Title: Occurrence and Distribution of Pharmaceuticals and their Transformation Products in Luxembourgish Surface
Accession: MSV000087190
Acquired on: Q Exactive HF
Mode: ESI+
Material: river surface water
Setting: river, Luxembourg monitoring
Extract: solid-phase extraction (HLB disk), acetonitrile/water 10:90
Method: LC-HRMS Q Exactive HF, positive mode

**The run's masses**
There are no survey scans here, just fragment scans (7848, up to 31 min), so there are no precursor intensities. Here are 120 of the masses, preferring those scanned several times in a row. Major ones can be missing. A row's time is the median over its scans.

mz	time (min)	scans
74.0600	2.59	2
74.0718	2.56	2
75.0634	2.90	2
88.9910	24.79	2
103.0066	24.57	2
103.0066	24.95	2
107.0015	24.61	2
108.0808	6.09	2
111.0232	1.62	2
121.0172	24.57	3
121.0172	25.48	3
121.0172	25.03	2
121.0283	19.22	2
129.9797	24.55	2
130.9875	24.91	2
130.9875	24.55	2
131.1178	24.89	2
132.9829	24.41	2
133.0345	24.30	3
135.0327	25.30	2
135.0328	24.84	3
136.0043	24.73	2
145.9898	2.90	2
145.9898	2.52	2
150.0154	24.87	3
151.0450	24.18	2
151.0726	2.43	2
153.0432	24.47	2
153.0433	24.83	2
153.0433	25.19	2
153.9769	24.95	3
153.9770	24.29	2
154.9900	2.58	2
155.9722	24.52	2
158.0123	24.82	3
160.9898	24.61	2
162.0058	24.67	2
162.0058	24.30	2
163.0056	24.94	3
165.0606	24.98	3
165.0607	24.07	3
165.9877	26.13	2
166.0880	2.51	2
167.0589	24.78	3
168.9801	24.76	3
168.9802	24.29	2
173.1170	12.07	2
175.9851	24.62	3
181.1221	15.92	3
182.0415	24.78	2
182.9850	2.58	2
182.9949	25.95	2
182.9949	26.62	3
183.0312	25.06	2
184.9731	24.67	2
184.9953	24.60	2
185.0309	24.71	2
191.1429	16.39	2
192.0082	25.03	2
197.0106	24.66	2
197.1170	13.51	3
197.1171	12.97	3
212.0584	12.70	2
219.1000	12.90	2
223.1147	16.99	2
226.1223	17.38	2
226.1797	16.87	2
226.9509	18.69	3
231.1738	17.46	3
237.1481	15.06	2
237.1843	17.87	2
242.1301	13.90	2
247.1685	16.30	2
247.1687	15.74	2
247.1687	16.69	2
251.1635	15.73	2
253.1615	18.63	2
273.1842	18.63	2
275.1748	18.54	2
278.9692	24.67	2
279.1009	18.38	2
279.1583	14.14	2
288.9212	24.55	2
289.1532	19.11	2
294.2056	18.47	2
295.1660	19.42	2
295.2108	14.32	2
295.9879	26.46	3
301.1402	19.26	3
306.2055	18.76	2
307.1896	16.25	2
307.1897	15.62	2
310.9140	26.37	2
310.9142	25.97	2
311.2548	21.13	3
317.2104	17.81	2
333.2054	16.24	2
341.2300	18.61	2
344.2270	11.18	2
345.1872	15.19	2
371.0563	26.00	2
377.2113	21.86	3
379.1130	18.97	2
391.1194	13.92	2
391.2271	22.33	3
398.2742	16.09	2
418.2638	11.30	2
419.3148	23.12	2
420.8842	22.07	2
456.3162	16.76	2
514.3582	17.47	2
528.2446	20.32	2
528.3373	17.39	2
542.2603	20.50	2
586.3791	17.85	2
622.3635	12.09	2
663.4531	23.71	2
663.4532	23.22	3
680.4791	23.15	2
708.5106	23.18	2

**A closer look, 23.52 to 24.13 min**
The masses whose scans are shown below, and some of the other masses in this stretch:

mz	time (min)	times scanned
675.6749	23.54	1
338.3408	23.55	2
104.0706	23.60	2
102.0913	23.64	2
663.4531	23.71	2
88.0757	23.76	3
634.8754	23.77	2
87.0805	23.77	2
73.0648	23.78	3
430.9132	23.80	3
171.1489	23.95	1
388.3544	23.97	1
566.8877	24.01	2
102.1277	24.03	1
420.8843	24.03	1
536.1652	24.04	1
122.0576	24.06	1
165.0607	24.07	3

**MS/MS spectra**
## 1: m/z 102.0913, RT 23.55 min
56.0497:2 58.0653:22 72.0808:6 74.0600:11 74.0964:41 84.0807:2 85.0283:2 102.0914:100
The ion is C5H12NO+.
Peak assignments:
- 56.0497 = C3H6N+ loss of C2H6O
- 58.0653 = C3H8N+ loss of C2H4O
- 72.0808 = C4H10N+ loss of CH2O
- 74.0600 = C3H8NO+ loss of C2H4
- 74.0964 = C4H12N+ loss of CO
- 84.0807 = C5H10N+ loss of H2O
- 102.0914 = C5H12NO+ (precursor)

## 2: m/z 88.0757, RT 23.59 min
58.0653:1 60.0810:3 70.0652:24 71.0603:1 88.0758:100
C4H10NO+; most likely C4H9NO as [M+H]+. No structure assigned.
Structure candidates for C4H9NO [M+H]+, most likely first:
- 0.32 Morpholine, C1COCCN1
- 0.09 2-(1-Aziridinyl)ethanol, OCCN1CC1
- 0.04 Dimethylacetamide, CC(=O)N(C)C
- 0.55 not listed
Peak assignments:
- 60.0810 = C3H10N+ loss of CO
- 70.0652 = C4H8N+ loss of H2O
- 88.0758 = C4H10NO+ (precursor)

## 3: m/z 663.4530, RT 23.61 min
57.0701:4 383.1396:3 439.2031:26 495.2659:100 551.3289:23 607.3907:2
Neutral formula C42H63O4P ([M+H]+); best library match Tris(2,4-di-tert-butylphenyl)phosphate, SMILES CC(C)(C)c1ccc(OP(=O)(Oc2ccc(C(C)(C)C)cc2C(C)(C)C)Oc2ccc(C(C)(C)C)cc2C(C)(C)C)c(C(C)(C)C)c1. Compound class: Organic phosphoric acids and derivatives.
Peak assignments:
- 383.1396 = C22H24O4P+
- 439.2031 = C26H32O4P+
- 495.2659 = C30H40O4P+ loss of C12H24
- 551.3289 = C34H48O4P+ loss of C8H16
- 607.3907 = C38H56O4P+ loss of C4H8

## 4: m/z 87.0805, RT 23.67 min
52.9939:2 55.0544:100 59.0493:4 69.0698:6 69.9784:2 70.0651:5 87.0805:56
C5H11O+; most likely C5H10O as [M+H]+. No structure assigned. Likely class: Organooxygen compounds.
Structure candidates for C5H10O [M+H]+, most likely first:
- 0.06 Pentanal, CCCCC=O
- 0.05 2-Pentanone, CCCC(C)=O
- 0.05 Isovaleraldehyde, CC(C)CC=O
- 0.84 not listed
Peak assignments:
- 55.0544 = C4H7+ loss of CH4O
- 69.0698 = C5H9+ loss of H2O
- 87.0805 = C5H11O+ (precursor)

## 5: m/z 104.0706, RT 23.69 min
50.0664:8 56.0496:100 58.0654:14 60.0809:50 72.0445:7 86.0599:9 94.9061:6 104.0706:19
The ion is C4H10NO2+.
Peak assignments:
- 56.0496 = C3H6N+ loss of CH4O2
- 58.0654 = C3H8N+ loss of CH2O2
- 60.0809 = C3H10N+ loss of CO2
- 72.0445 = C3H6NO+ loss of CH4O
- 86.0599 = C4H8NO+ loss of H2O
- 104.0706 = C4H10NO2+ (precursor)

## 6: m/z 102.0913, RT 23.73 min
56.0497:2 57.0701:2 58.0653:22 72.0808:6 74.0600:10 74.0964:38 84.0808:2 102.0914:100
The ion is C5H12NO+.
Peak assignments:
- 56.0497 = C3H6N+ loss of C2H6O
- 57.0701 = C4H9+ loss of CH3NO
- 58.0653 = C3H8N+ loss of C2H4O
- 72.0808 = C4H10N+ loss of CH2O
- 74.0600 = C3H8NO+ loss of C2H4
- 74.0964 = C4H12N+ loss of CO
- 84.0808 = C5H10N+ loss of H2O
- 102.0914 = C5H12NO+ (precursor)

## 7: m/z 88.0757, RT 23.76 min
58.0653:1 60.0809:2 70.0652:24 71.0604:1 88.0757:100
C4H10NO+; most likely C4H9NO as [M+H]+. No structure assigned.
Structure candidates for C4H9NO [M+H]+, most likely first:
- 0.32 Morpholine, C1COCCN1
- 0.09 2-(1-Aziridinyl)ethanol, OCCN1CC1
- 0.04 Dimethylacetamide, CC(=O)N(C)C
- 0.55 not listed
Peak assignments:
- 60.0809 = C3H10N+ loss of CO
- 70.0652 = C4H8N+ loss of H2O
- 88.0757 = C4H10NO+ (precursor)

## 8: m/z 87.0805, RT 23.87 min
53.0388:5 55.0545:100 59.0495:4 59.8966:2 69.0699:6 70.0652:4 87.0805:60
C5H11O+; most likely C5H10O as [M+H]+. No structure assigned. Likely class: Organooxygen compounds.
Structure candidates for C5H10O [M+H]+, most likely first:
- 0.06 Pentanal, CCCCC=O
- 0.05 2-Pentanone, CCCC(C)=O
- 0.05 Isovaleraldehyde, CC(C)CC=O
- 0.84 not listed
Peak assignments:
- 53.0388 = C4H5+
- 55.0545 = C4H7+ loss of CH4O
- 69.0699 = C5H9+ loss of H2O
- 87.0805 = C5H11O+ (precursor)

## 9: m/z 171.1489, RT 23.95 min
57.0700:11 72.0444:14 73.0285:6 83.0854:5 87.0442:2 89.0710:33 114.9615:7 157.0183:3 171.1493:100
[M+H]+ of C9H18N2O, probably 3-Cyclohexyl-1,1-dimethylurea, CN(C)C(=O)NC1CCCCC1.
Structure candidates for C9H18N2O [M+H]+, most likely first:
- 0.73 3-Cyclohexyl-1,1-dimethylurea, CN(C)C(=O)NC1CCCCC1
- 0.27 not listed
Peak assignments:
- 57.0700 = C4H9+ loss of C5H10N2O
- 72.0444 = C3H6NO+ loss of C6H13N
- 83.0854 = C6H11+ (piece *C1CCCCC1)
- 89.0710 = C3H9N2O+ loss of C6H10
- 171.1493 = C9H19N2O+ (precursor)

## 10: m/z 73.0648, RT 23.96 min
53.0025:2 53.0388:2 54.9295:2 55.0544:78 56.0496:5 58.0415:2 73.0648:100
C4H9O+; most likely C4H8O as [M+H]+. No structure assigned.
Structure candidates for C4H8O [M+H]+, most likely first:
- 0.18 Tetrahydrofuran, C1CCOC1
- 0.08 Butanone, CCC(C)=O
- 0.06 2-methylpropanal, CC(C)C=O
- 0.03 Cyclobutanol, OC1CCC1
- 0.65 not listed
Peak assignments:
- 55.0544 = C4H7+ loss of H2O
- 73.0648 = C4H9O+ (precursor)

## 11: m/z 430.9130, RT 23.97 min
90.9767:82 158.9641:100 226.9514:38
Likely salt cluster ion.

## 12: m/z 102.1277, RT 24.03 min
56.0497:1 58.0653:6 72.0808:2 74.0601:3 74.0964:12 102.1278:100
Tentatively Triethylamine, CCN(CC)CC (C6H15N, [M+H]+). Likely class: Organonitrogen compounds.
Structure candidates for C6H15N [M+H]+, most likely first:
- 0.69 Triethylamine, CCN(CC)CC
- 0.05 hexylamine, CCCCCCN
- 0.26 not listed
Peak assignments:
- 58.0653 = C3H8N+ loss of C3H8
- 72.0808 = C4H10N+ loss of C2H6
- 74.0964 = C4H12N+ loss of C2H4
- 102.1278 = C6H16N+ (precursor)

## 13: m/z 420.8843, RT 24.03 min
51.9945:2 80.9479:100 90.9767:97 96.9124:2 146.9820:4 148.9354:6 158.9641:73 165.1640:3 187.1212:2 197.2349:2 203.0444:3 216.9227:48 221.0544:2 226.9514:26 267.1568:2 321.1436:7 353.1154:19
Likely inorganic or metal-containing ion.

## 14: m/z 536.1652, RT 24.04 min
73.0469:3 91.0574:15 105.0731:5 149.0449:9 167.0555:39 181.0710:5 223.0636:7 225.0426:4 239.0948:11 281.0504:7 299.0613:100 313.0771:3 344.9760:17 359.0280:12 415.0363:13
Likely siloxane background ion.

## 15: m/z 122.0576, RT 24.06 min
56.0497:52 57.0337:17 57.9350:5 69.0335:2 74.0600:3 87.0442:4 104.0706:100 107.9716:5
Tentative composition C7H8NO+.

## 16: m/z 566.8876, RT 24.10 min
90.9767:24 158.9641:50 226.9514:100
Likely salt cluster ion.

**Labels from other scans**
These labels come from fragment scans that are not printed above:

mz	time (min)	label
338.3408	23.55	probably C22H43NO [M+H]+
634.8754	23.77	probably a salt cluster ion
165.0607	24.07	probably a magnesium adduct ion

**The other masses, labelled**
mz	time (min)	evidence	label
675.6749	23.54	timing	probably [2M+H]+ of the molecule that gives 338.3408 (C22H43NO)
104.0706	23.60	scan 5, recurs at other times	C4H10NO2+ (perhaps background, or a peak's tail)
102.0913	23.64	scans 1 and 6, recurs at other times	C5H12NO+ (perhaps background, or a peak's tail)
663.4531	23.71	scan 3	putatively Tris(2,4-di-tert-butylphenyl)phosphate, C42H63O4P [M+H]+, usually a lab contaminant
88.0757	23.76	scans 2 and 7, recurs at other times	probably C4H9NO [M+H]+ (perhaps background, or a peak's tail)
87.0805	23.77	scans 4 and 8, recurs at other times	probably C5H10O [M+H]+ (perhaps background, or a peak's tail)
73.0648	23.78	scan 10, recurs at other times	probably C4H8O [M+H]+ (perhaps background, or a peak's tail)
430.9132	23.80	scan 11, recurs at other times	probably a salt cluster ion (perhaps background, or a peak's tail)
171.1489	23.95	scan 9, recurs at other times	likely 3-Cyclohexyl-1,1-dimethylurea, C9H18N2O [M+H]+ (perhaps background, or a peak's tail)
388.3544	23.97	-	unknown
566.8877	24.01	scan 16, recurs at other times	probably a salt cluster ion (perhaps background, or a peak's tail)
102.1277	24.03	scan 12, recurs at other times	tentatively Triethylamine, C6H15N [M+H]+, usually a lab contaminant (perhaps background, or a peak's tail)
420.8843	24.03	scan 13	probably an inorganic or metal-containing ion
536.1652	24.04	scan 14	probably a siloxane background ion
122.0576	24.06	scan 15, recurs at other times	tentatively C7H8NO+ (perhaps background, or a peak's tail)

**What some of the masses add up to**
- At 23.55 min, 2 masses probably come from one molecule, C22H43NO: 338.3408 [M+H]+ and 675.6749 [2M+H]+.